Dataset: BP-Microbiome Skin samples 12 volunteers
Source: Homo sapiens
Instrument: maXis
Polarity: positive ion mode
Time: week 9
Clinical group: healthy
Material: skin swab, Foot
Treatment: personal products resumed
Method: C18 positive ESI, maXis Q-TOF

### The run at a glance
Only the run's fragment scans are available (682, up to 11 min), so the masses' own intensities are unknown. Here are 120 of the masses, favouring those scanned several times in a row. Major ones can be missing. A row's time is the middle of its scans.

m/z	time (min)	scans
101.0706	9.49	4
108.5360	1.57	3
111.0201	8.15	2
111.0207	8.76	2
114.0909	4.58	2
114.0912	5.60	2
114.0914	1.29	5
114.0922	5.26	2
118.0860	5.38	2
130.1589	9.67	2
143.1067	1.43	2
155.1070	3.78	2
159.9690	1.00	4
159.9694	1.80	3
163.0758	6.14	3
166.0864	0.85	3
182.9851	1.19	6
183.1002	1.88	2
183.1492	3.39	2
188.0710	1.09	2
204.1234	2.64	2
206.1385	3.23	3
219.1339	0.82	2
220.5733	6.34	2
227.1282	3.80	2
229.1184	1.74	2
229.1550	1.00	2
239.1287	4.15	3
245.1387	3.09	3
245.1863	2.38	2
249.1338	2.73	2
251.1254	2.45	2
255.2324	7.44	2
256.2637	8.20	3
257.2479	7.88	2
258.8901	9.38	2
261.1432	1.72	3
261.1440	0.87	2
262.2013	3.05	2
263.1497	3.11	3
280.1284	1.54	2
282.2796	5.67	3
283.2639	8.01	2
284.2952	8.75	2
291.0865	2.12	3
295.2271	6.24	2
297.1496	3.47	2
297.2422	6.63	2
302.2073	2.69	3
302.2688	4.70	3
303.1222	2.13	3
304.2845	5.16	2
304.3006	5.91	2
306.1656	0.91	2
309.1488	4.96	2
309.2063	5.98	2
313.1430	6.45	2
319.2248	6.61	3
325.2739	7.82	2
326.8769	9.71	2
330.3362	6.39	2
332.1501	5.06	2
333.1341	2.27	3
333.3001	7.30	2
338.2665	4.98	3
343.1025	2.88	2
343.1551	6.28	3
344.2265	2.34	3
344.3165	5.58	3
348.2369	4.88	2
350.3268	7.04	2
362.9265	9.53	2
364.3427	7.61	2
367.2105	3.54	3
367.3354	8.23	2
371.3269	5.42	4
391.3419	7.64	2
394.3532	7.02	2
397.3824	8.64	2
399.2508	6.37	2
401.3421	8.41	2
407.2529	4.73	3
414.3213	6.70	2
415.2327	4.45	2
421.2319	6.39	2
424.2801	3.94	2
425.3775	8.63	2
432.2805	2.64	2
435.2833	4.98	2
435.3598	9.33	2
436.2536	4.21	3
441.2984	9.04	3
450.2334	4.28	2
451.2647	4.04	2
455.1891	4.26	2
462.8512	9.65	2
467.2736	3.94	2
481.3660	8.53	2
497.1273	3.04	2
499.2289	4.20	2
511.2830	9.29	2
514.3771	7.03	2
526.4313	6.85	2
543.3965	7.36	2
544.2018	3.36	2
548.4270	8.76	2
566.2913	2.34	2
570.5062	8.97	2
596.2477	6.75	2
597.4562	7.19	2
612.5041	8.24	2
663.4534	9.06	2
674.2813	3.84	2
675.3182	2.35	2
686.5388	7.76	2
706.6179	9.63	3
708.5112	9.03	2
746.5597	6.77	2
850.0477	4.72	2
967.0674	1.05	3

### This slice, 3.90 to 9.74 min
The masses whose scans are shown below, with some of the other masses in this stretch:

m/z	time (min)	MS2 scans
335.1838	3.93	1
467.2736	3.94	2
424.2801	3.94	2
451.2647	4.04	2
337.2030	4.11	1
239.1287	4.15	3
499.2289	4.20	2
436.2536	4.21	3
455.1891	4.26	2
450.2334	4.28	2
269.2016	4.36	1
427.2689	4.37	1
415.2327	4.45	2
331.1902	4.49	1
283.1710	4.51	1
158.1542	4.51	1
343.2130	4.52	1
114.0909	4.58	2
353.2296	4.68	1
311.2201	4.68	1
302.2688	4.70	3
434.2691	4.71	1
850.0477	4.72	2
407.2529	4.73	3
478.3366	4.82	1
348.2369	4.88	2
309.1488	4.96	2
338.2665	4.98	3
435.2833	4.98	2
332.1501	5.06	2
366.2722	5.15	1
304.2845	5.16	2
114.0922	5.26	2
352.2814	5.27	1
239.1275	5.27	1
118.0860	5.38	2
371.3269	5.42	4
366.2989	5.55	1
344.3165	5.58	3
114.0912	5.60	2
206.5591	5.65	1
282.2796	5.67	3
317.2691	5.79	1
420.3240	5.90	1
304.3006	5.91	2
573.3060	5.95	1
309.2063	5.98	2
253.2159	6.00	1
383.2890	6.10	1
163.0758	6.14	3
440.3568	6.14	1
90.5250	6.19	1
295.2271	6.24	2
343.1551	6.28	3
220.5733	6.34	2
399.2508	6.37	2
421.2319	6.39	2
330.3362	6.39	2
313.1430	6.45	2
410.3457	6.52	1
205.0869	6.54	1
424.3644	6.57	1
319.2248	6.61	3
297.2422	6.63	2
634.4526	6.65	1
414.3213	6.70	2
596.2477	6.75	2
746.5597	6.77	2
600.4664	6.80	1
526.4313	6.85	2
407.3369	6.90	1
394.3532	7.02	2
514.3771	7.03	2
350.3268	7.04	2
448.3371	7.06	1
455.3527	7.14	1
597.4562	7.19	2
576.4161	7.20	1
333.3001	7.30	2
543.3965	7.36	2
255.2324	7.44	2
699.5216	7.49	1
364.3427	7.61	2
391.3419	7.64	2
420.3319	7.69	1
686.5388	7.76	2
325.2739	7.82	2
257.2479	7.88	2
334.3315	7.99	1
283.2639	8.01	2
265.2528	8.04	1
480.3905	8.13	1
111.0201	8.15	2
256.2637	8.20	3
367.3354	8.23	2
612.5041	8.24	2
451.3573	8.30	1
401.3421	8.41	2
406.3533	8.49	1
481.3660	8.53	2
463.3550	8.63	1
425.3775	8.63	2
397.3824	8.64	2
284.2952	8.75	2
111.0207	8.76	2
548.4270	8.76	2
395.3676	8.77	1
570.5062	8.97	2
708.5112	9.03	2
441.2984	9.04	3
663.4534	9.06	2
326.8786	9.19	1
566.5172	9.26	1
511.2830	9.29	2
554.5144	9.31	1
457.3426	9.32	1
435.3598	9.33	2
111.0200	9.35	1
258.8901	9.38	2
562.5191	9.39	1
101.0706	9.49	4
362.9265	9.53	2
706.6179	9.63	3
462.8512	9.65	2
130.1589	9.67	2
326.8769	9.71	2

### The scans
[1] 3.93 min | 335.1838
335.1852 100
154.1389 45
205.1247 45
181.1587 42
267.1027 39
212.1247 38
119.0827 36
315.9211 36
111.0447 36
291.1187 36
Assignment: Ion formula probably C17H28NaO5+. Another ion of the same compound would help confirm this. Some main peaks are unassigned, so the spectrum may be mixed.

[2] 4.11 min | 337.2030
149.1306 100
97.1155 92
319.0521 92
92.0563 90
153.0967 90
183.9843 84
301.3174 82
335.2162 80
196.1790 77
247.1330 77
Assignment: Not annotated.

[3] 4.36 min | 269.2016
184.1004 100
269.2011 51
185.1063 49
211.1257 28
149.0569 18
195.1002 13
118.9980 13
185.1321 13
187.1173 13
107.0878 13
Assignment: [M+H]+ of C18H24N2; best candidate, uncertain: 6PPD, CC(C)CC(C)Nc1ccc(Nc2ccccc2)cc1.

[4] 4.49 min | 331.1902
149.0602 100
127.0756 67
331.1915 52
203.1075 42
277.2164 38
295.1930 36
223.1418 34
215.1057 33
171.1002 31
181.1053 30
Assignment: Ion formula C20H27O4+; adduct and structure open. Some main peaks are unassigned, so the spectrum may be mixed.

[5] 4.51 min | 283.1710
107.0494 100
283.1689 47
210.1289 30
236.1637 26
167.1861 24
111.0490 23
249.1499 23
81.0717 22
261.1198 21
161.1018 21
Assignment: Ion formula probably C19H23O2+. A better scan would help confirm this. Some main peaks are unassigned, so the spectrum may be mixed.

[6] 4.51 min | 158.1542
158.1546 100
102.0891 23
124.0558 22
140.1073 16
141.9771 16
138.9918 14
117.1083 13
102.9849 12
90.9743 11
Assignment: Ion formula probably C9H20NO+. A better scan would help confirm this.

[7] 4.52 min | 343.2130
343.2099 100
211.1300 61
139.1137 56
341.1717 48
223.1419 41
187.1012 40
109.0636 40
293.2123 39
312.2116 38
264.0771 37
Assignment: No annotation.

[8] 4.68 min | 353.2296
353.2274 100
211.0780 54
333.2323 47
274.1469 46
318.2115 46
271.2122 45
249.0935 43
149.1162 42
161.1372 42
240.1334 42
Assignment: By mass alone: 149.1162 C7H17O3+.

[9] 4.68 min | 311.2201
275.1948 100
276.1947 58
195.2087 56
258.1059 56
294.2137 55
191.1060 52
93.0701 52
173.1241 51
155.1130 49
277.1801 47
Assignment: Ion formula probably C18H31O4+. A better scan would help confirm this. Some main peaks are unassigned, so the spectrum may be mixed.

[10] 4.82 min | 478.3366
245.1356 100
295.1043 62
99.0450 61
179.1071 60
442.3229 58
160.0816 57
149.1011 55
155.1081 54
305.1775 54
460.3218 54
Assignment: Ion formula probably C24H48NO8+. Another ion of the same compound would help confirm this. Some main peaks are unassigned, so the spectrum may be mixed.

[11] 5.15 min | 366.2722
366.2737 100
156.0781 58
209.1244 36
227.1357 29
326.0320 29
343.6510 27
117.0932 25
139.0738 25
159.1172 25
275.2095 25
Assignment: Losses from the precursor: C3H9NO2 to 275.2095. By mass alone: 159.1172 C12H15+.

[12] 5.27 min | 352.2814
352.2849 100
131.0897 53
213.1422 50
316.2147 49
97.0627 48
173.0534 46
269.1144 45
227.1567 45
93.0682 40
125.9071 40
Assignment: Ion formula probably C21H38NO3+. A better scan would help confirm this. Some main peaks are unassigned, so the spectrum may be mixed.

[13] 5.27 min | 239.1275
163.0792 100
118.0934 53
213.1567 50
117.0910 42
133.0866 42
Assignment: Ion formula C13H19O4+; adduct and structure open. A better scan would help confirm this. Some main peaks are unassigned, so the spectrum may be mixed.

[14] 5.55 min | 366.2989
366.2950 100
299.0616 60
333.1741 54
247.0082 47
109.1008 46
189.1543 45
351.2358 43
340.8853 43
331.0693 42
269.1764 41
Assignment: Ion formula C20H41NNaO3+; adduct and structure open. Another ion of the same compound would help confirm this. Some main peaks are unassigned, so the spectrum may be mixed.

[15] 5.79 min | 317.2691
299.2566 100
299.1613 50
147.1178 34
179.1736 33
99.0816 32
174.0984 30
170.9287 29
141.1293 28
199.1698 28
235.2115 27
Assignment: Losses from the precursor: H2O to 299.2566. Ion formula C18H37O4+; adduct and structure open. Some main peaks are unassigned, so the spectrum may be mixed.

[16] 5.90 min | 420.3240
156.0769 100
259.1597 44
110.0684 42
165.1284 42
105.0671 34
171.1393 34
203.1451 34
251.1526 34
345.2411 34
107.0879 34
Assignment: By mass alone: 171.1393 C10H19O2+, 165.1284 C11H17O+.

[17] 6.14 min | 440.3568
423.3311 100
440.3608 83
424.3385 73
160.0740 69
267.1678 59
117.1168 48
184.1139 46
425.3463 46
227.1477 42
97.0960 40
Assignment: Losses from the precursor: NH3 to 423.3311.

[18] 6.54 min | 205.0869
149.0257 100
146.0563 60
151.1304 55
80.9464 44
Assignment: Ion formula probably C12H13O3+. May be an in-source fragment. Some main peaks are unassigned, so the spectrum may be mixed.

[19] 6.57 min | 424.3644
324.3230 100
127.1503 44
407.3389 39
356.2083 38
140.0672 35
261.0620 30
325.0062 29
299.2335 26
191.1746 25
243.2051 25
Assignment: Losses from the precursor: NH3 to 407.3389. Ion formula probably C22H50NO6+. A better scan would help confirm this. Some main peaks are unassigned, so the spectrum may be mixed.

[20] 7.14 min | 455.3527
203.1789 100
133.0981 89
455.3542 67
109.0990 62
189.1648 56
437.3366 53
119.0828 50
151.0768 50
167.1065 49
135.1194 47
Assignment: Ion formula C30H47O3+; adduct and structure open. Some main peaks are unassigned, so the spectrum may be mixed.

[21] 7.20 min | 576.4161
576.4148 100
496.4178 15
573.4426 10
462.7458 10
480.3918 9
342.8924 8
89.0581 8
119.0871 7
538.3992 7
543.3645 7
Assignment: Ion formula probably C30H58NO9+. This spectrum alone may not be enough to confirm it.

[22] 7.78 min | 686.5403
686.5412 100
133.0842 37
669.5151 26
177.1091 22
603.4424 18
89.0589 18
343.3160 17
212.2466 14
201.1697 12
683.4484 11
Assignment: Losses from the precursor: NH3 to 669.5151. Ion formula probably C35H76NO11+.

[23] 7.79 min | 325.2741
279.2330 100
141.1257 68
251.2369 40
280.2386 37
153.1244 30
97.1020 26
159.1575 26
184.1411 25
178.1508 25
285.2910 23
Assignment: Losses from the precursor: C2H6O to 279.2330. Ion formula probably C20H37O3+.

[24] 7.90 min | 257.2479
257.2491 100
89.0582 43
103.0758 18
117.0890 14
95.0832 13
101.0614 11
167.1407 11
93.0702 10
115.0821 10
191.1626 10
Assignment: Ion formula C16H33O2+; adduct and structure open.

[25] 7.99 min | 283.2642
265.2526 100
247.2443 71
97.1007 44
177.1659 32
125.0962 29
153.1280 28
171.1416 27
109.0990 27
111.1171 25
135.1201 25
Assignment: Losses from the precursor: H2O to 265.2526, 2 H2O to 247.2443. Ion formula C18H35O2+; adduct and structure open.

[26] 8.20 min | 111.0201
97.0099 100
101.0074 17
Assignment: Ion formula probably C2H8O3P+. A better scan would help confirm this.

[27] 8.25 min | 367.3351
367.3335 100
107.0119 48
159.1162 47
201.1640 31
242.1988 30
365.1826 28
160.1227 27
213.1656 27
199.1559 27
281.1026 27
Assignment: Ion formula probably C27H43+. A better scan would help confirm this. Some main peaks are unassigned, so the spectrum may be mixed.

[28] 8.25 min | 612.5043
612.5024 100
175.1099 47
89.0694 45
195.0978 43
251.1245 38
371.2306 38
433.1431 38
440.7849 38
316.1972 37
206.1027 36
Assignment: Ion formula probably C32H70NO9+. A better scan would help confirm this. Some main peaks are unassigned, so the spectrum may be mixed.

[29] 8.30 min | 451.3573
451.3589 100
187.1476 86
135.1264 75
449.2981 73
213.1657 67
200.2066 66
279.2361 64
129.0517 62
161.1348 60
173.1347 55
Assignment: Ion formula probably C31H47O2+. Some main peaks are unassigned, so the spectrum may be mixed.

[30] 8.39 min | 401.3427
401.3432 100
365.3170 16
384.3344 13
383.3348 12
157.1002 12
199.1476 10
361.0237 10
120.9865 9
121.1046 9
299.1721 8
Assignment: Ion formula probably C27H45O2+.

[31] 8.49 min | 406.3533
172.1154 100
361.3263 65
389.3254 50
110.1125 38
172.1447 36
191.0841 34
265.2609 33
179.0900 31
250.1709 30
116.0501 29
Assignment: Losses from the precursor: NH3 to 389.3254. Ion formula probably C22H48NO5+. This spectrum alone may not be enough to confirm it. Some main peaks are unassigned, so the spectrum may be mixed.

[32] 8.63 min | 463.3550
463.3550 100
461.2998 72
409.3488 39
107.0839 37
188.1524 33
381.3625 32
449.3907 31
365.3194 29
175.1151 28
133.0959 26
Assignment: By mass alone: 133.0959 C5H13N2O2+.

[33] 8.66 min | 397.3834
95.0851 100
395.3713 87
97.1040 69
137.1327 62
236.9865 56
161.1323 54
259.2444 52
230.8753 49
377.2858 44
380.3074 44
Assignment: By mass alone: 161.1323 C12H17+, 137.1327 C10H17+.

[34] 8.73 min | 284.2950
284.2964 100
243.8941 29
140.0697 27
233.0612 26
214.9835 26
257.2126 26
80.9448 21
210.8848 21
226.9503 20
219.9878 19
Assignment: Ion formula probably C18H38NO+. Some main peaks are unassigned, so the spectrum may be mixed.

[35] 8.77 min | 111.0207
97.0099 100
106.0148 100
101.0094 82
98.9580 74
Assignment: Ion formula probably C2H8O3P+. A better scan would help confirm this. Some main peaks are unassigned, so the spectrum may be mixed.

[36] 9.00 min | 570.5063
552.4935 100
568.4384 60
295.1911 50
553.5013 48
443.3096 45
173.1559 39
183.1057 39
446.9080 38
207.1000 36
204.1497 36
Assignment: Losses from the precursor: H2O to 552.4935. Ion formula probably C34H68NO5+. A better scan would help confirm this. Some main peaks are unassigned, so the spectrum may be mixed.

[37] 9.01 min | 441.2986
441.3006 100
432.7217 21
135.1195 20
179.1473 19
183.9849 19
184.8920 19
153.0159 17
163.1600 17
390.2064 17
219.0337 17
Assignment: Ion formula probably C26H42NaO4+. Another ion of the same compound would help confirm this. Some main peaks are unassigned, so the spectrum may be mixed.

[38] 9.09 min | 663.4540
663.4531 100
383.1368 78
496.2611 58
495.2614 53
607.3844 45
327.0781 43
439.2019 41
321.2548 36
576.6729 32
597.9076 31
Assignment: Ion formula probably C42H64O4P+. Some main peaks are unassigned, so the spectrum may be mixed.

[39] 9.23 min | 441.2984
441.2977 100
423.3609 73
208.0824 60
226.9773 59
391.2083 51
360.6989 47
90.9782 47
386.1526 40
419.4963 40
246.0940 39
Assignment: Ion formula probably C26H42NaO4+. Another ion of the same compound would help confirm this. Some main peaks are unassigned, so the spectrum may be mixed.

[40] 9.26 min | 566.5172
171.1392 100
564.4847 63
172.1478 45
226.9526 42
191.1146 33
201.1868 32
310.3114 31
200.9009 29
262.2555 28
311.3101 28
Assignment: By mass alone: 171.1392 C10H19O2+.

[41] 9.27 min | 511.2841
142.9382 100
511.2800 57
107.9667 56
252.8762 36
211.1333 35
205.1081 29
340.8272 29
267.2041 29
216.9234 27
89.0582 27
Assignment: By mass alone: 89.0582 C4H9O2+. Commonly read as 89.0582 (polyethylene glycol unit), though other structures fit.

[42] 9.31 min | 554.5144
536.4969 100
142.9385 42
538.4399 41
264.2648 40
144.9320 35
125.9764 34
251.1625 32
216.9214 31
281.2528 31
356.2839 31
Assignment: Ion formula probably C34H68NO4+. Some main peaks are unassigned, so the spectrum may be mixed.

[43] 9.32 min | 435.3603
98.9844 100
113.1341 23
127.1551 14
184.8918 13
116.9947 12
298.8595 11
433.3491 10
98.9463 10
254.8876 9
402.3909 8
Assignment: Tentatively Tris(2-ethylhexyl)phosphate, CCCCC(CC)COP(=O)(OCC(CC)CCCC)OCC(CC)CCCC or a related isomer (C24H51O4P, [M+H]+). (p = 0.65). Likely class: Organic phosphoric acids and derivatives.
Possible structures for C24H51O4P [M+H]+ (probability):
Tris(2-ethylhexyl)phosphate, CCCCC(CC)COP(=O)(OCC(CC)CCCC)OCC(CC)CCCC: 43%
something else: 57%

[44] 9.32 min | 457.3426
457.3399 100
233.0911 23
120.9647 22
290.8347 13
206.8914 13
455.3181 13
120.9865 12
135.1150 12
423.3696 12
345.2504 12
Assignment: Appears at about the same time as scan 43, and the two masses fit one molecule, C24H51O4P, as [M+H]+ there and [M+Na]+ here. [M+Na]+ of C24H51O4P; best candidate, uncertain: Tris(2-ethylhexyl)phosphate, CCCCC(CC)COP(=O)(OCC(CC)CCCC)OCC(CC)CCCC. Some main peaks are unassigned, so the spectrum may be mixed.

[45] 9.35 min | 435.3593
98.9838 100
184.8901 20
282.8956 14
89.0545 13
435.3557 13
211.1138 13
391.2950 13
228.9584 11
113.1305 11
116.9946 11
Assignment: [M+H]+ of C24H51O4P; best candidate, uncertain: Tris(2-ethylhexyl)phosphate, CCCCC(CC)COP(=O)(OCC(CC)CCCC)OCC(CC)CCCC. (p = 0.56). Likely class: Organic phosphoric acids and derivatives.
Possible structures for C24H51O4P [M+H]+ (probability):
Tris(2-ethylhexyl)phosphate, CCCCC(CC)COP(=O)(OCC(CC)CCCC)OCC(CC)CCCC: 56%
something else: 44%

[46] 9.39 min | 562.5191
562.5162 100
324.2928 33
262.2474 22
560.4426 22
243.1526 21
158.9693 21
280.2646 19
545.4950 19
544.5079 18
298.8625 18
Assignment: Losses from the precursor: NH3 to 545.4950, H2O to 544.5079. Ion formula probably C36H68NO3+. Some main peaks are unassigned, so the spectrum may be mixed.

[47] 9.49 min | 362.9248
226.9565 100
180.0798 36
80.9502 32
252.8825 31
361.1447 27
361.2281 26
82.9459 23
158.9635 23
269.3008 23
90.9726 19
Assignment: Likely salt cluster ion. A better scan would help confirm this. (p = 0.78)

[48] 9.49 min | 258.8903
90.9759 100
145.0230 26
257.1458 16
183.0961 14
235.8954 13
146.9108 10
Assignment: Likely inorganic or metal-containing ion. A better scan would help confirm this. (p = 0.78)

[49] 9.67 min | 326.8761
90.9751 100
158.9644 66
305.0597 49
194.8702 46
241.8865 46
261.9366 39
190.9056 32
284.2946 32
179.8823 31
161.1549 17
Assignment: Likely inorganic or metal-containing ion. A better scan would help confirm this. (p = 0.77)

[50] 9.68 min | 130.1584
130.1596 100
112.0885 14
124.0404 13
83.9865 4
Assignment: Ion formula probably C8H20N+. A better scan would help confirm this.

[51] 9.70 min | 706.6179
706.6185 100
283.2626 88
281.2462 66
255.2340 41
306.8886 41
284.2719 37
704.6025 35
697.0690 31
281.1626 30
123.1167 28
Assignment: By mass alone: 123.1167 C9H15+.

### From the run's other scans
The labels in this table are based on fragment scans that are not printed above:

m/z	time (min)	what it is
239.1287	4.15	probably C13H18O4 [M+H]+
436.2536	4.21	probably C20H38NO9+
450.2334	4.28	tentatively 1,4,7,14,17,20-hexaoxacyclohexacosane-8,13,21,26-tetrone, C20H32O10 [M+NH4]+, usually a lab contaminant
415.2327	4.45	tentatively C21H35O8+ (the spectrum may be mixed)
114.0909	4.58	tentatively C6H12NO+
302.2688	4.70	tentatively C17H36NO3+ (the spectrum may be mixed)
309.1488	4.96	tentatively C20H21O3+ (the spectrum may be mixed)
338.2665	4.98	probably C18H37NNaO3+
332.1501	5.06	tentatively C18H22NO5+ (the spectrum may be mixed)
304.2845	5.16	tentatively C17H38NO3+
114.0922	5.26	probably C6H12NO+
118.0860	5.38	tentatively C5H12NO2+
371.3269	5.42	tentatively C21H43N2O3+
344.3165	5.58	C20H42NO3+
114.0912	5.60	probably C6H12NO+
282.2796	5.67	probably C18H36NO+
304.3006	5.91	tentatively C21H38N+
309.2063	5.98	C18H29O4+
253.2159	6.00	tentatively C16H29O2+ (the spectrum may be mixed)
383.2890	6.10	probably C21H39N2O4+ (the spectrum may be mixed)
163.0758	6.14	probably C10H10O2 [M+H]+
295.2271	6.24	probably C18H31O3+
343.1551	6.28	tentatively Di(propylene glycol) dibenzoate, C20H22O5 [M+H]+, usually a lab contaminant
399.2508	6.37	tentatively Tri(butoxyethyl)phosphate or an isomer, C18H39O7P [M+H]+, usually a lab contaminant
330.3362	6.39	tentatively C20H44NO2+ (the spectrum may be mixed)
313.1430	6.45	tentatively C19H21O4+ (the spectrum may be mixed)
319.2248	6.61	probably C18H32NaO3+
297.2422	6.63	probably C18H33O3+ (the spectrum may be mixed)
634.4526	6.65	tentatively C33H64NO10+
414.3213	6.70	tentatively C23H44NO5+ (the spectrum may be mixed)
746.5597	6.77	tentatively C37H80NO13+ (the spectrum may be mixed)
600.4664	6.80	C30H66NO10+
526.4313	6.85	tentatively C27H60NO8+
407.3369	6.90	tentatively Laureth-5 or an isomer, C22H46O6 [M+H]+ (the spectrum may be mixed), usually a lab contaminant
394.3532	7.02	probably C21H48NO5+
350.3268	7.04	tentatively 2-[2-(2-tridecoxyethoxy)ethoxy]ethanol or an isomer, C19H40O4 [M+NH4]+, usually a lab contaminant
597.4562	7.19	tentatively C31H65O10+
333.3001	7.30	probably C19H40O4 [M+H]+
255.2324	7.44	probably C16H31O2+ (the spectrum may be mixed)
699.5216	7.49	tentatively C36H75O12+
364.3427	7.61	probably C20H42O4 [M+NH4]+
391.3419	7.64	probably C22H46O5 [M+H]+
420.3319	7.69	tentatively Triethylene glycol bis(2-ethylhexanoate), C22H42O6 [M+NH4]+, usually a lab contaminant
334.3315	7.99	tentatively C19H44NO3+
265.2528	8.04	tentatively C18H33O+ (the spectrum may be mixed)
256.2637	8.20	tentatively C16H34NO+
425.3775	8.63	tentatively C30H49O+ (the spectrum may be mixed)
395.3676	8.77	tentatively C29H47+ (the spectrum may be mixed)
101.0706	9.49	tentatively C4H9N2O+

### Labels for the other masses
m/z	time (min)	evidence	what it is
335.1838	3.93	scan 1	tentatively C17H28NaO5+ (the spectrum may be mixed)
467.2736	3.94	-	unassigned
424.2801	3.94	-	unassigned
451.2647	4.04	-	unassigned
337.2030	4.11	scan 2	unassigned
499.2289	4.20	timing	probably [2M+Na]+ of the molecule that gives 239.1287 (C13H18O4)
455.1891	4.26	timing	probably [M+Na]+ of the molecule that gives 450.2334 (C20H32O10), usually a lab contaminant
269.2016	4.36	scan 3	tentatively 6PPD, C18H24N2 [M+H]+, usually a lab contaminant
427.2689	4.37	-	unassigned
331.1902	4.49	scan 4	probably C20H27O4+ (the spectrum may be mixed)
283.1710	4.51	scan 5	tentatively C19H23O2+ (the spectrum may be mixed)
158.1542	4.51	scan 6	tentatively C9H20NO+
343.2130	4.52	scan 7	unassigned
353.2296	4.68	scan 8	unassigned
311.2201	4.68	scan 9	tentatively C18H31O4+ (the spectrum may be mixed)
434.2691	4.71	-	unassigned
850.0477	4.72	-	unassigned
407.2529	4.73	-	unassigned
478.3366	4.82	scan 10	tentatively C24H48NO8+ (the spectrum may be mixed)
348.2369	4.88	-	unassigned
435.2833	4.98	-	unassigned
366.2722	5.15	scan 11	unassigned
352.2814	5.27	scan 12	tentatively C21H38NO3+ (the spectrum may be mixed)
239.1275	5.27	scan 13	probably C13H19O4+ (the spectrum may be mixed)
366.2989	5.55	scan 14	probably C20H41NNaO3+ (the spectrum may be mixed)
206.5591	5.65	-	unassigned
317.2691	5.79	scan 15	probably C18H37O4+ (the spectrum may be mixed)
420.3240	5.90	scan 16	unassigned
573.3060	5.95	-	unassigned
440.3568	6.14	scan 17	unassigned
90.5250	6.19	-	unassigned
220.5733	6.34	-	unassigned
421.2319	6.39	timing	probably [M+Na]+ of the molecule that gives 399.2508 (tentatively Tri(butoxyethyl)phosphate or an isomer), usually a lab contaminant
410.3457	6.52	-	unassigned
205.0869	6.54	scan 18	tentatively C12H13O3+ (the spectrum may be mixed)
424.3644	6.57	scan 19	tentatively C22H50NO6+ (the spectrum may be mixed)
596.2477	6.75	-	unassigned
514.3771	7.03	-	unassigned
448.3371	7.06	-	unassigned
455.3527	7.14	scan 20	probably C30H47O3+ (the spectrum may be mixed)
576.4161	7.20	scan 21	tentatively C30H58NO9+
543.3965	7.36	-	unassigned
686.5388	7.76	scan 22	tentatively C35H76NO11+
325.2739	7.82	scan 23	tentatively C20H37O3+
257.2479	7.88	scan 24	probably C16H33O2+
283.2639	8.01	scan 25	probably C18H35O2+
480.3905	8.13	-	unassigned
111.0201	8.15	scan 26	tentatively C2H8O3P+
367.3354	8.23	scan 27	tentatively C27H43+ (the spectrum may be mixed)
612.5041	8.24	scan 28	tentatively C32H70NO9+ (the spectrum may be mixed)
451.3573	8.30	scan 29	tentatively C31H47O2+ (the spectrum may be mixed)
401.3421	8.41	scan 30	tentatively C27H45O2+
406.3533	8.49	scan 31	tentatively C22H48NO5+ (the spectrum may be mixed)
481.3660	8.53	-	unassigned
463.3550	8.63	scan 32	unassigned
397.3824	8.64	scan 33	unassigned
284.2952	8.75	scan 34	tentatively C18H38NO+ (the spectrum may be mixed)
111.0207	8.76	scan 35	tentatively C2H8O3P+ (the spectrum may be mixed)
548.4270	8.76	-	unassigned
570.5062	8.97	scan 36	tentatively C34H68NO5+ (the spectrum may be mixed)
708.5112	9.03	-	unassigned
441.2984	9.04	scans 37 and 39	tentatively C26H42NaO4+ (the spectrum may be mixed)
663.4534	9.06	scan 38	tentatively C42H64O4P+ (the spectrum may be mixed)
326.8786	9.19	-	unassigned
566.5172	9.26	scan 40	unassigned
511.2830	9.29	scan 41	unassigned
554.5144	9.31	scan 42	tentatively C34H68NO4+ (the spectrum may be mixed)
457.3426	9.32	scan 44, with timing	probably [M+Na]+ of the molecule that gives 435.3598 (tentatively Tris(2-ethylhexyl)phosphate or an isomer), usually a lab contaminant
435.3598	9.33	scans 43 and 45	tentatively Tris(2-ethylhexyl)phosphate or an isomer, C24H51O4P [M+H]+, usually a lab contaminant
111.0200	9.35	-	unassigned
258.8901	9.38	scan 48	probably an inorganic or metal-containing ion
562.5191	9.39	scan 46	tentatively C36H68NO3+ (the spectrum may be mixed)
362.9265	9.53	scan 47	probably a salt cluster ion
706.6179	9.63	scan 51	unassigned
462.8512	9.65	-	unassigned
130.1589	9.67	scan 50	tentatively C8H20N+
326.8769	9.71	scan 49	probably an inorganic or metal-containing ion

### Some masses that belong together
- At 4.15 min, 2 masses probably come from one molecule, C13H18O4: 239.1287 [M+H]+ and 499.2289 [2M+Na]+.
- At 4.28 min, 2 masses probably come from one molecule, tentatively 1,4,7,14,17,20-hexaoxacyclohexacosane-8,13,21,26-tetrone (C20H32O10), usually a lab contaminant: 450.2334 [M+NH4]+ and 455.1891 [M+Na]+.
- At 6.37 min, 2 masses probably come from one molecule, tentatively Tri(butoxyethyl)phosphate or an isomer (C18H39O7P), usually a lab contaminant: 399.2508 [M+H]+ and 421.2319 [M+Na]+.
- At 9.33 min, 2 masses probably come from one molecule, tentatively Tris(2-ethylhexyl)phosphate or an isomer (C24H51O4P), usually a lab contaminant: 435.3598 [M+H]+ and 457.3426 [M+Na]+.